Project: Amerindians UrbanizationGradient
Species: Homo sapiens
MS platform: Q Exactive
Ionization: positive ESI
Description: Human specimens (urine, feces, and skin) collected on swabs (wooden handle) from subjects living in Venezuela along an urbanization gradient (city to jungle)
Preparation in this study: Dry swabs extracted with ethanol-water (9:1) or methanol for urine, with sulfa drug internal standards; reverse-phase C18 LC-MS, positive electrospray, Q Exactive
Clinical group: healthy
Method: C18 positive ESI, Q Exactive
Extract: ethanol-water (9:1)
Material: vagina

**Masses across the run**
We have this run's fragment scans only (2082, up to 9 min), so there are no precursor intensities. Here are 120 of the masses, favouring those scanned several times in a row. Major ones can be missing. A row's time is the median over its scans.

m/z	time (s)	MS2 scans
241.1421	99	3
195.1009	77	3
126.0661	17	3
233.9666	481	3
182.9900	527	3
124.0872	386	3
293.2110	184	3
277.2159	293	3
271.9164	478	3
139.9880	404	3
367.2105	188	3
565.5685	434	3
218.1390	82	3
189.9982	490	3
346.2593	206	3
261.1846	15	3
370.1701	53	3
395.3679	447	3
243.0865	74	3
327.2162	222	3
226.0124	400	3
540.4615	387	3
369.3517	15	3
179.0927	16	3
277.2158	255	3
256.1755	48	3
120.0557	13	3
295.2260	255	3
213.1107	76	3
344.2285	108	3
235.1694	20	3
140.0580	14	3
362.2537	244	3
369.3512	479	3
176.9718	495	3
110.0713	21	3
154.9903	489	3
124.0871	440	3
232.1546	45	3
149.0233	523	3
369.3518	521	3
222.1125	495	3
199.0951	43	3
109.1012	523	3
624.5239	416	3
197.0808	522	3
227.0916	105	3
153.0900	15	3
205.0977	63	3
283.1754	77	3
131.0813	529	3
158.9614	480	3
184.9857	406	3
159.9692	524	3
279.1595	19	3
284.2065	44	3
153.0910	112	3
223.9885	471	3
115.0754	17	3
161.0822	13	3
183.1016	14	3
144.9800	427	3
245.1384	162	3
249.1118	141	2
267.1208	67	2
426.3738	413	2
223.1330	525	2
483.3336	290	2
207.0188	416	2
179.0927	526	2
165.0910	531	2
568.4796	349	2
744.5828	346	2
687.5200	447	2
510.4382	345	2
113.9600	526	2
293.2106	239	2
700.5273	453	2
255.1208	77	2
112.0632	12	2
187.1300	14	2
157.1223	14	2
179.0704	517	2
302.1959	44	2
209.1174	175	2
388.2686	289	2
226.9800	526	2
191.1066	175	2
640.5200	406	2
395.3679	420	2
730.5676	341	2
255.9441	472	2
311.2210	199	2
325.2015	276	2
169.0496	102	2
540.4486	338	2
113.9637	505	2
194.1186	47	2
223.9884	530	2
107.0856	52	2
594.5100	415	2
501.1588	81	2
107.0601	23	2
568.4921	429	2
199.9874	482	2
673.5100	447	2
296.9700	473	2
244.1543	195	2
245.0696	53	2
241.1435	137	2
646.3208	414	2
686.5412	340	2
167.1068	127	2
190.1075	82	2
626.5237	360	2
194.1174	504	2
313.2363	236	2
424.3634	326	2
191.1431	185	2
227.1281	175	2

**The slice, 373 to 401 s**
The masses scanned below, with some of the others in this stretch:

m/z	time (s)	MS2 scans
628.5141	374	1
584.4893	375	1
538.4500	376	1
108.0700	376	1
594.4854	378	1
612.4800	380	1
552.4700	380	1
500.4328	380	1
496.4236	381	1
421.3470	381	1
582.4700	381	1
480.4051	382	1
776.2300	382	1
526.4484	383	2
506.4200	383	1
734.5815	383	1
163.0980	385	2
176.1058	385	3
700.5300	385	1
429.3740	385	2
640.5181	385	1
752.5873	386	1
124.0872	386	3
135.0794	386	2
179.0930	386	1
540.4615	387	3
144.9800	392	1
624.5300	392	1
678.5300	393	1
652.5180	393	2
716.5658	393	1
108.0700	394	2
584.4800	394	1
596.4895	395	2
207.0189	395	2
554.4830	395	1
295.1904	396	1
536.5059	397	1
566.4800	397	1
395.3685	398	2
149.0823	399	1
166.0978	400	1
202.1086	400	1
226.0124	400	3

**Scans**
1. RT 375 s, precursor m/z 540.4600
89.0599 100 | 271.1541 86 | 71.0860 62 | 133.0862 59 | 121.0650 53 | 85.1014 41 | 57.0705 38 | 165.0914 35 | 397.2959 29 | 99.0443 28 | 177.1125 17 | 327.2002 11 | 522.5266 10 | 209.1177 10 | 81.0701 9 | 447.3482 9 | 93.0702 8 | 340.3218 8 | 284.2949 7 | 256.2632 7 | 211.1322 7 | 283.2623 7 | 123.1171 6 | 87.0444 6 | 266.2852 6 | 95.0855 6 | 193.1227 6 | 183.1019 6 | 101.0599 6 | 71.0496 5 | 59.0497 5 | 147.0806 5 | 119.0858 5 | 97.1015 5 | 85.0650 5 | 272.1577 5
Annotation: Low-mass fragments fit 133.0862 C6H13O3+, 123.1171 C9H15+, 121.0650 C8H9O+, 119.0858 C9H11+, 101.0599 C5H9O2+, 99.0443 C5H7O2+, 95.0855 C7H11+, 93.0702 C7H9+, 89.0599 C4H9O2+, 87.0444 C4H7O2+, 85.1014 C6H13+, 81.0701 C6H9+, 71.0860 C5H11+, 71.0496 C4H7O+, 59.0497 C3H7O+, 57.0705 C4H9+. Commonly read as 133.0862 (polyethylene glycol unit), 89.0599 (polyethylene glycol unit), though other structures fit.

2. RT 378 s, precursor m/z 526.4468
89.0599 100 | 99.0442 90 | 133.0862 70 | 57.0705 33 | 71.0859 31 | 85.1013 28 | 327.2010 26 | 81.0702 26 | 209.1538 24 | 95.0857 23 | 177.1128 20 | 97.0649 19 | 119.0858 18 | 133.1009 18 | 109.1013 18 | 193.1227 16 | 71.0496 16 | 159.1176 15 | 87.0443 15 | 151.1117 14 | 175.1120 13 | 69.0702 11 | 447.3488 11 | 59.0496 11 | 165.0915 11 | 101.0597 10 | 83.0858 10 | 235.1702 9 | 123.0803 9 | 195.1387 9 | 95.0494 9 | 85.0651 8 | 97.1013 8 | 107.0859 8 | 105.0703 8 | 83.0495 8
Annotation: Tentative composition C31H60NO5+. Another ion of the same compound would help confirm this.
Fragment ions:
235.1702: C15H23O2+
209.1538: C13H21O2+
195.1387: C12H19O2+
193.1227: C12H17O2+
175.1120: C12H15O+
165.0915: C10H13O2+
159.1176: C12H15+
151.1117: C10H15O+
133.1009: C10H13+
123.0803: C8H11O+
119.0858: C9H11+
109.1013: C8H13+
107.0859: C8H11+
105.0703: C8H9+
101.0597: C5H9O2+
99.0442: C5H7O2+
97.1013: C7H13+
97.0649: C6H9O+
95.0857: C7H11+
95.0494: C6H7O+
87.0443: C4H7O2+
85.1013: C6H13+
85.0651: C5H9O+
83.0858: C6H11+
83.0495: C5H7O+
81.0702: C6H9+
71.0859: C5H11+
71.0496: C4H7O+
69.0702: C5H9+
59.0496: C3H7O+
57.0705: C4H9+

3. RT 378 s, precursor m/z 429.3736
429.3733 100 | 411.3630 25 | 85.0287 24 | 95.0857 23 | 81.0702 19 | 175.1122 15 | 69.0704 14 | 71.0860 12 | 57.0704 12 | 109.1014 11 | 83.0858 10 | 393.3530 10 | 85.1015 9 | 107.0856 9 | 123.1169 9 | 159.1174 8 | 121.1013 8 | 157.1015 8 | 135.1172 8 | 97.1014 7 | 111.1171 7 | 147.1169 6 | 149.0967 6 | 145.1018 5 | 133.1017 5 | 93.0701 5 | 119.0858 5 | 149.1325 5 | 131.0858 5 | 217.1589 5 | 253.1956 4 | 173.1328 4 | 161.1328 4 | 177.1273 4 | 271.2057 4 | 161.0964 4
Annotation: [M+H]+ of C29H48O2; a weak lead is CCC(CCC(C)C1CCC2C3C(=O)C=C4CC(O)CCC4(C)C3CCC12C)C(C)C or something close to it. Likely class: Steroids and steroid derivatives.
Fragment ions:
429.3733: precursor
411.3630: C29H47O+ loss of H2O
393.3530: C29H45+ loss of 2 H2O
271.2057: C19H27O+ loss of C10H22O
217.1589: C15H21O+
177.1273: C12H17O+
175.1122: C12H15O+
173.1328: C13H17+
161.1328: C12H17+
161.0964: C11H13O+
159.1174: C12H15+
157.1015: C12H13+
149.1325: C11H17+
149.0967: C10H13O+
147.1169: C11H15+
145.1018: C11H13+
135.1172: C10H15+
133.1017: C10H13+
131.0858: C10H11+
123.1169: C9H15+
119.0858: C9H11+
111.1171: C8H15+
109.1014: C8H13+
107.0856: C8H11+
97.1014: C7H13+
95.0857: C7H11+
93.0701: C7H9+
85.1015: C6H13+
85.0287: C4H5O2+
83.0858: C6H11+
81.0702: C6H9+
71.0860: C5H11+
69.0704: C5H9+
57.0704: C4H9+
Ranked candidates for C29H48O2 [M+H]+:
CCC(CCC(C)C1CCC2C3C(=O)C=C4CC(O)CCC4(C)C3CCC12C)C(C)C: 39%
Stigmastane-3,6-dione, CCC(CCC(C)C1CCC2C3CC(=O)C4CC(=O)CCC4(C)C3CCC12C)C(C)C: 8%
CCC(CCC(C)C1CCC2C3C(C=O)=C4CC(O)CCC4(C)C3CCC12C)C(C)C: 4%
CCC(CCC(C)C1CCC2C3C(=O)C(=O)C4CCCCC4(C)C3CCC12C)C(C)C: 3%
something else: 46%

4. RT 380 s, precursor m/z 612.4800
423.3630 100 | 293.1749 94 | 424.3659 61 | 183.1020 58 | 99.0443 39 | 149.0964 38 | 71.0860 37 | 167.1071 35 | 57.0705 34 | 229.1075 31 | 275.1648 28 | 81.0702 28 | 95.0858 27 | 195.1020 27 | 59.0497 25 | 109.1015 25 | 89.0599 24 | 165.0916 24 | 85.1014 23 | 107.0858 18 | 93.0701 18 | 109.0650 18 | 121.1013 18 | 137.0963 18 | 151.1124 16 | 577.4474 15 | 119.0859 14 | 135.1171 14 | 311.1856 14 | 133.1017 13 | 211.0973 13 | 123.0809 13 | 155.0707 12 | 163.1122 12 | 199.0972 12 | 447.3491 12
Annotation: Low-mass fragments fit 163.1122 C11H15O+, 155.0707 C8H11O3+, 151.1124 C10H15O+, 149.0964 C10H13O+, 137.0963 C9H13O+, 135.1171 C10H15+, 133.1017 C10H13+, 123.0809 C8H11O+, 119.0859 C9H11+, 109.1015 C8H13+, 109.0650 C7H9O+, 107.0858 C8H11+, 99.0443 C5H7O2+, 95.0858 C7H11+, 93.0701 C7H9+, 89.0599 C4H9O2+, 85.1014 C6H13+, 81.0702 C6H9+, 71.0860 C5H11+, 59.0497 C3H7O+, 57.0705 C4H9+. Commonly read as 89.0599 (polyethylene glycol unit), though other structures fit.

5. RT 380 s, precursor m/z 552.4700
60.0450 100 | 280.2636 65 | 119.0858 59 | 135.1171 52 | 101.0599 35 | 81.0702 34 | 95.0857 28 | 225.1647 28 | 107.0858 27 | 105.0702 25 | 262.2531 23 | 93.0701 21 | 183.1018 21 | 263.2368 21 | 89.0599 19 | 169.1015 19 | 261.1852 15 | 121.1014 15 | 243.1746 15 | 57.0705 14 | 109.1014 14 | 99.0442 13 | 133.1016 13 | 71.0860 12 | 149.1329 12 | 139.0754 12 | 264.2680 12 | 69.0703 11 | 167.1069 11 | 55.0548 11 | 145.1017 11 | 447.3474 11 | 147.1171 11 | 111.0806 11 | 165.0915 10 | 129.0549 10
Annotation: Low-mass fragments fit 169.1015 C13H13+, 149.1329 C11H17+, 147.1171 C11H15+, 145.1017 C11H13+, 135.1171 C10H15+, 133.1016 C10H13+, 129.0549 C6H9O3+, 119.0858 C9H11+, 111.0806 C7H11O+, 109.1014 C8H13+, 107.0858 C8H11+, 105.0702 C8H9+, 101.0599 C5H9O2+, 99.0442 C5H7O2+, 95.0857 C7H11+, 93.0701 C7H9+, 89.0599 C4H9O2+, 81.0702 C6H9+, 71.0860 C5H11+, 69.0703 C5H9+, 60.0450 C2H6NO+, 57.0705 C4H9+, 55.0548 C4H7+. Commonly read as 89.0599 (polyethylene glycol unit), though other structures fit.

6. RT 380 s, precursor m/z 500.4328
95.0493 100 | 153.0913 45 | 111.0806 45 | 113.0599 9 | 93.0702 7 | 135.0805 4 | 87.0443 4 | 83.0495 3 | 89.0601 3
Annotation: Formula candidates: C29H58NO5+, score 0.62. Assuming C29H58NO5+: peaks explained: 153.0913 C9H13O2+, 135.0805 C9H11O+, 113.0599 C6H9O2+, 111.0806 C7H11O+, 95.0493 C6H7O+, 93.0702 C7H9+.

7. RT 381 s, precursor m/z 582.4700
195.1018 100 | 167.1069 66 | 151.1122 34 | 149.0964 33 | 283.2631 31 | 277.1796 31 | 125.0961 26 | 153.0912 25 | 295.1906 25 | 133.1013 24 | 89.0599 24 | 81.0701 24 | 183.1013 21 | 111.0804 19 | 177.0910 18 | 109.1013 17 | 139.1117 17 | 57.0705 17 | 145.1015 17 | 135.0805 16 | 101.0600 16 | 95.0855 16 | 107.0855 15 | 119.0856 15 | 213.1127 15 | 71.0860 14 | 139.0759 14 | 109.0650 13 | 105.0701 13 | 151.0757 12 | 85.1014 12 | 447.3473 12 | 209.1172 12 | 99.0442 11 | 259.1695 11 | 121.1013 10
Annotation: Low-mass fragments fit 151.1122 C10H15O+, 149.0964 C10H13O+, 145.1015 C11H13+, 133.1013 C10H13+, 119.0856 C9H11+, 109.1013 C8H13+, 109.0650 C7H9O+, 107.0855 C8H11+, 105.0701 C8H9+, 101.0600 C5H9O2+, 99.0442 C5H7O2+, 95.0855 C7H11+, 89.0599 C4H9O2+, 85.1014 C6H13+, 81.0701 C6H9+, 71.0860 C5H11+, 57.0705 C4H9+. Commonly read as 89.0599 (polyethylene glycol unit), though other structures fit. Formula candidates: C34H64NO6+, score 0.36.

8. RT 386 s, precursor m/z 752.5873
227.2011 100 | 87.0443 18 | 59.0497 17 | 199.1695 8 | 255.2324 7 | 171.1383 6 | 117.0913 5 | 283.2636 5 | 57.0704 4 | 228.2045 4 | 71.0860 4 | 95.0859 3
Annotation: [M+NH4]+ of C40H78O11; a weak lead is CCCCCCCCCCCC(=O)OCCOCCOCCOCCOCCOCCOCCOCCOC(=O)CCCCCCCCCCC or something close to it.
Fragment ions:
283.2636: C18H35O2+
255.2324: C16H31O2+
227.2011: C14H27O2+
199.1695: C12H23O2+
171.1383: C10H19O2+
117.0913: C6H13O2+
87.0443: C4H7O2+
59.0497: C3H7O+
57.0704: C4H9+

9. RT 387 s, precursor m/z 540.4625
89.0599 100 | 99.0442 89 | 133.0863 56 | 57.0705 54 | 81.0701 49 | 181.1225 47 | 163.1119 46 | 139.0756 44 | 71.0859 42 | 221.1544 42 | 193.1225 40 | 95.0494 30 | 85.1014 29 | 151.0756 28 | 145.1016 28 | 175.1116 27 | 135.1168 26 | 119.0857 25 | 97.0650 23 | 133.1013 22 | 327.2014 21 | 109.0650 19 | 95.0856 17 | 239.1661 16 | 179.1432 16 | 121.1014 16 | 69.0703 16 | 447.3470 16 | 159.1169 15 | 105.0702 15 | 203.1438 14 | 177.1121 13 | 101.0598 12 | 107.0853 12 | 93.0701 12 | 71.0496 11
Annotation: Tentative composition C32H62NO5+. Another ion of the same compound would help confirm this.
Fragment ions:
239.1661: C17H21N+•
221.1544: C14H21O2+
203.1438: C14H19O+
193.1225: C12H17O2+
181.1225: C11H17O2+
179.1432: C12H19O+
175.1116: C12H15O+
163.1119: C11H15O+
159.1169: C12H15+
151.0756: C9H11O2+
145.1016: C11H13+
139.0756: C8H11O2+
135.1168: C10H15+
133.1013: C10H13+
119.0857: C9H11+
109.0650: C7H9O+
107.0853: C8H11+
105.0702: C8H9+
101.0598: C5H9O2+
99.0442: C5H7O2+
97.0650: C6H9O+
95.0856: C7H11+
95.0494: C6H7O+
93.0701: C7H9+
85.1014: C6H13+
81.0701: C6H9+
71.0859: C5H11+
71.0496: C4H7O+
69.0703: C5H9+
57.0705: C4H9+

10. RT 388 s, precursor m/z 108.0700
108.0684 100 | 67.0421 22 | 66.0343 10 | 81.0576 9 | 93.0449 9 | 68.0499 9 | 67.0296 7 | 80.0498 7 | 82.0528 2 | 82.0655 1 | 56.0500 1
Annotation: Low-mass fragments fit 93.0449 C5H5N2+, 80.0498 C5H6N+, 68.0499 C4H6N+, 67.0296 C3H3N2+, 66.0343 C4H4N+.

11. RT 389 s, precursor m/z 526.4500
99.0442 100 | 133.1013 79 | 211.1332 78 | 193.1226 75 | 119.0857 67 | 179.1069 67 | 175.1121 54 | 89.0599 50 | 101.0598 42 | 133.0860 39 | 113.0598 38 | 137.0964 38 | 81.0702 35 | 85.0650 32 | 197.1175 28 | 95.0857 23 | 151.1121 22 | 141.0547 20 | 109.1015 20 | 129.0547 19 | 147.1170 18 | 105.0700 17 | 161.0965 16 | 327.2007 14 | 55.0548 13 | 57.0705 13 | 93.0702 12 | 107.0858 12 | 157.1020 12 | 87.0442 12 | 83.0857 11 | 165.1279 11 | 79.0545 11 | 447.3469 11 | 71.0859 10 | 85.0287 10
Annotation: Low-mass fragments fit 165.1279 C11H17O+, 157.1020 C12H13+, 151.1121 C10H15O+, 147.1170 C11H15+, 141.0547 C7H9O3+, 137.0964 C9H13O+, 133.1013 C10H13+, 119.0857 C9H11+, 113.0598 C6H9O2+, 109.1015 C8H13+, 107.0858 C8H11+, 105.0700 C8H9+, 101.0598 C5H9O2+, 99.0442 C5H7O2+, 95.0857 C7H11+, 93.0702 C7H9+, 89.0599 C4H9O2+, 87.0442 C4H7O2+, 85.0650 C5H9O+, 85.0287 C4H5O2+, 83.0857 C6H11+, 81.0702 C6H9+, 79.0545 C6H7+, 71.0859 C5H11+, 57.0705 C4H9+, 55.0548 C4H7+. Commonly read as 89.0599 (polyethylene glycol unit), though other structures fit.

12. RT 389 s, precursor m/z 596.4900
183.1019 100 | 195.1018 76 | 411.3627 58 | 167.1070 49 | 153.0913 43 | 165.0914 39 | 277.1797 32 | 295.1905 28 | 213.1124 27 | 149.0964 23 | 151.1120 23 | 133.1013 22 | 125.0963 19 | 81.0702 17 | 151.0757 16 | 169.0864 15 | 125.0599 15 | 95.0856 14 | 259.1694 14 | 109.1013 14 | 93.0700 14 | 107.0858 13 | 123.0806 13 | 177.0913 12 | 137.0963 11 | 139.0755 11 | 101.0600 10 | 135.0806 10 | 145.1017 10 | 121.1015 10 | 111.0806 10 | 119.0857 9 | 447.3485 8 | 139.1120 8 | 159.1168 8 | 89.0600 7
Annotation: Tentative composition C35H66NO6+.
Fragment ions:
295.1905: C17H27O4+
277.1797: C17H25O3+
259.1694: C17H23O2+
213.1124: C11H17O4+
195.1018: C11H15O3+
183.1019: C10H15O3+
177.0913: C11H13O2+
169.0864: C9H13O3+
167.1070: C10H15O2+
165.0914: C10H13O2+
159.1168: C12H15+
153.0913: C9H13O2+
151.1120: C10H15O+
151.0757: C9H11O2+
149.0964: C10H13O+
145.1017: C11H13+
139.1120: C9H15O+
139.0755: C8H11O2+
137.0963: C9H13O+
135.0806: C9H11O+
133.1013: C10H13+
125.0963: C8H13O+
125.0599: C7H9O2+
123.0806: C8H11O+
119.0857: C9H11+
111.0806: C7H11O+
109.1013: C8H13+
107.0858: C8H11+
101.0600: C5H9O2+
95.0856: C7H11+
93.0700: C7H9+
81.0702: C6H9+

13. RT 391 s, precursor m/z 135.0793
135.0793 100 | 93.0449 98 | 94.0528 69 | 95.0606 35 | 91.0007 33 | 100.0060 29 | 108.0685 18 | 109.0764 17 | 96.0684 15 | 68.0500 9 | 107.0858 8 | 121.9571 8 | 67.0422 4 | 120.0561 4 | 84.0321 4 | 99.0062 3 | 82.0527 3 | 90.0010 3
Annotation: Mass differences fit HCN to 108.0685. Low-mass fragments fit 107.0858 C8H11+, 95.0606 C5H7N2+, 93.0449 C5H5N2+, 68.0500 C4H6N+.

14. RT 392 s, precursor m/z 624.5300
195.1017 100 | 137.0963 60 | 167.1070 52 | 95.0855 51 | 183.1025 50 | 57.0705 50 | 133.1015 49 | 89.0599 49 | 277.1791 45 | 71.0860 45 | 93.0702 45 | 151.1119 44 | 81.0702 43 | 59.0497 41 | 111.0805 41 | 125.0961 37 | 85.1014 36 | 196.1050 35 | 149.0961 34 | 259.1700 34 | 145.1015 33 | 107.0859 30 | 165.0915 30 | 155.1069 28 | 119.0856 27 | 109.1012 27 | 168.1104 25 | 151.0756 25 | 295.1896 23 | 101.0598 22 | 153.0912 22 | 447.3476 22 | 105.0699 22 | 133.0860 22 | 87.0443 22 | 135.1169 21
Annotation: Low-mass fragments fit 155.1069 C9H15O2+, 145.1015 C11H13+, 137.0963 C9H13O+, 135.1169 C10H15+, 133.1015 C10H13+, 119.0856 C9H11+, 109.1012 C8H13+, 107.0859 C8H11+, 105.0699 C8H9+, 101.0598 C5H9O2+, 95.0855 C7H11+, 93.0702 C7H9+, 89.0599 C4H9O2+, 87.0443 C4H7O2+, 85.1014 C6H13+, 81.0702 C6H9+, 71.0860 C5H11+, 59.0497 C3H7O+, 57.0705 C4H9+. Commonly read as 89.0599 (polyethylene glycol unit), though other structures fit.

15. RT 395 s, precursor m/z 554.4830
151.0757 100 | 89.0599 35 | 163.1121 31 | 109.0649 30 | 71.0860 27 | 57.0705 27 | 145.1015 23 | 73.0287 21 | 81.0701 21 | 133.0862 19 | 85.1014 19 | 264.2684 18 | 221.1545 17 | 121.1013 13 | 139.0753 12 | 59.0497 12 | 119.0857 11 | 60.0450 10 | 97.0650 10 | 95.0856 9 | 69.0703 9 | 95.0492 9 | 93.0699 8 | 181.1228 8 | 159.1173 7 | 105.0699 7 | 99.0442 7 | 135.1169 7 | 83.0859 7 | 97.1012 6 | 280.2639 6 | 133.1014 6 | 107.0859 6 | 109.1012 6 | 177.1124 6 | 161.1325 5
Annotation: Low-mass fragments fit 163.1121 C11H15O+, 161.1325 C12H17+, 159.1173 C12H15+, 145.1015 C11H13+, 135.1169 C10H15+, 133.1014 C10H13+, 133.0862 C6H13O3+, 119.0857 C9H11+, 109.1012 C8H13+, 109.0649 C7H9O+, 107.0859 C8H11+, 105.0699 C8H9+, 99.0442 C5H7O2+, 97.1012 C7H13+, 97.0650 C6H9O+, 95.0856 C7H11+, 95.0492 C6H7O+, 93.0699 C7H9+, 89.0599 C4H9O2+, 85.1014 C6H13+, 83.0859 C6H11+, 81.0701 C6H9+, 73.0287 C3H5O2+, 71.0860 C5H11+, 69.0703 C5H9+, 60.0450 C2H6NO+, 59.0497 C3H7O+, 57.0705 C4H9+. Commonly read as 133.0862 (polyethylene glycol unit), 89.0599 (polyethylene glycol unit), though other structures fit.

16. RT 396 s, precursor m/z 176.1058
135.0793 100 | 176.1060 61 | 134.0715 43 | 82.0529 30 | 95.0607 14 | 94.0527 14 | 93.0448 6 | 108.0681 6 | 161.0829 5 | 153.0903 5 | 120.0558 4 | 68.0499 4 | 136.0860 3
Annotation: Low-mass fragments fit 134.0715 C7H8N3+.

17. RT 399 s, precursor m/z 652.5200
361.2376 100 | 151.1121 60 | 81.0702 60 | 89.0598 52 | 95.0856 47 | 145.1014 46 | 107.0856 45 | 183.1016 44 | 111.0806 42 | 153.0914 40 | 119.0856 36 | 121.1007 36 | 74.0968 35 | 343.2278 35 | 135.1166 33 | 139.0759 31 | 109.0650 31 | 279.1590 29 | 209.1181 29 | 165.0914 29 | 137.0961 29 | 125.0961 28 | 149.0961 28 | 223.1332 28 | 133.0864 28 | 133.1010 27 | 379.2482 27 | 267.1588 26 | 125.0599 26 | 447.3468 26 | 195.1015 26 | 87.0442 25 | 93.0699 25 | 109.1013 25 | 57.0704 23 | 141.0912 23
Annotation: Low-mass fragments fit 151.1121 C10H15O+, 145.1014 C11H13+, 141.0912 C8H13O2+, 135.1166 C10H15+, 133.1010 C10H13+, 133.0864 C6H13O3+, 125.0599 C7H9O2+, 119.0856 C9H11+, 111.0806 C7H11O+, 109.1013 C8H13+, 109.0650 C7H9O+, 107.0856 C8H11+, 95.0856 C7H11+, 93.0699 C7H9+, 89.0598 C4H9O2+, 87.0442 C4H7O2+, 81.0702 C6H9+, 74.0968 C4H12N+, 57.0704 C4H9+. Commonly read as 133.0864 (polyethylene glycol unit), 89.0598 (polyethylene glycol unit), though other structures fit.

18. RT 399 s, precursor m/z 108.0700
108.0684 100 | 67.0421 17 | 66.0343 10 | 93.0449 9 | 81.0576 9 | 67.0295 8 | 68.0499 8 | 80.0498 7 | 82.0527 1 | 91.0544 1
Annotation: Low-mass fragments fit 93.0449 C5H5N2+, 80.0498 C5H6N+, 68.0499 C4H6N+, 67.0295 C3H3N2+, 66.0343 C4H4N+.

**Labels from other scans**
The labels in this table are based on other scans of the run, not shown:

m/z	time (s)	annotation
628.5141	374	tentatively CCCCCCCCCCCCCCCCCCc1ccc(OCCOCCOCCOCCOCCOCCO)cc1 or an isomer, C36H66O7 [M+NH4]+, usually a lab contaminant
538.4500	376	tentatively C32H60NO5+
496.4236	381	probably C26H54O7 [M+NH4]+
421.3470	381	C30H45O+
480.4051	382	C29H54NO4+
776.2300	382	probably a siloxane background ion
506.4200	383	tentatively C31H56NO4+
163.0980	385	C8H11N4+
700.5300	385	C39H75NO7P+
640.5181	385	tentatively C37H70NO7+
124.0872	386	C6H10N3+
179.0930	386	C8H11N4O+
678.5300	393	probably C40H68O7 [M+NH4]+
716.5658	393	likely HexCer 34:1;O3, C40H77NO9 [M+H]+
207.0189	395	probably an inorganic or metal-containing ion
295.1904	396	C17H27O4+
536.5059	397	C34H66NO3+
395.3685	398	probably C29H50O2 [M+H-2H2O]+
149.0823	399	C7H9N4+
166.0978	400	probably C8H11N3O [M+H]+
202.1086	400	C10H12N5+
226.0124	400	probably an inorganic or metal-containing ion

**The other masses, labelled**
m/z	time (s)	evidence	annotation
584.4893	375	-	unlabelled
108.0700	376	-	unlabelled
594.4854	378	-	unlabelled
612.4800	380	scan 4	unlabelled
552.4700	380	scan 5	unlabelled
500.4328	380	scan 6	unlabelled
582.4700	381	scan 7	unlabelled
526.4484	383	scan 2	tentatively C31H60NO5+
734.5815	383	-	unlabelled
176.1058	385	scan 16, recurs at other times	unlabelled (perhaps background, or a peak's tail)
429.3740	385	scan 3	tentatively CCC(CCC(C)C1CCC2C3C(=O)C=C4CC(O)CCC4(C)C3CCC12C)C(C)C or an isomer, C29H48O2 [M+H]+
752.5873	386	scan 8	tentatively CCCCCCCCCCCC(=O)OCCOCCOCCOCCOCCOCCOCCOCCOC(=O)CCCCCCCCCCC or an isomer, C40H78O11 [M+NH4]+, usually a lab contaminant
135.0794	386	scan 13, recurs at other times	unlabelled (perhaps background, or a peak's tail)
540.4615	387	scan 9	tentatively C32H62NO5+
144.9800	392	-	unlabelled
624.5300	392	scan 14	unlabelled
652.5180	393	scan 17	unlabelled
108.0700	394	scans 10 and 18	unlabelled
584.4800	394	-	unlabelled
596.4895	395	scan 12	tentatively C35H66NO6+
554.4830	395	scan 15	unlabelled
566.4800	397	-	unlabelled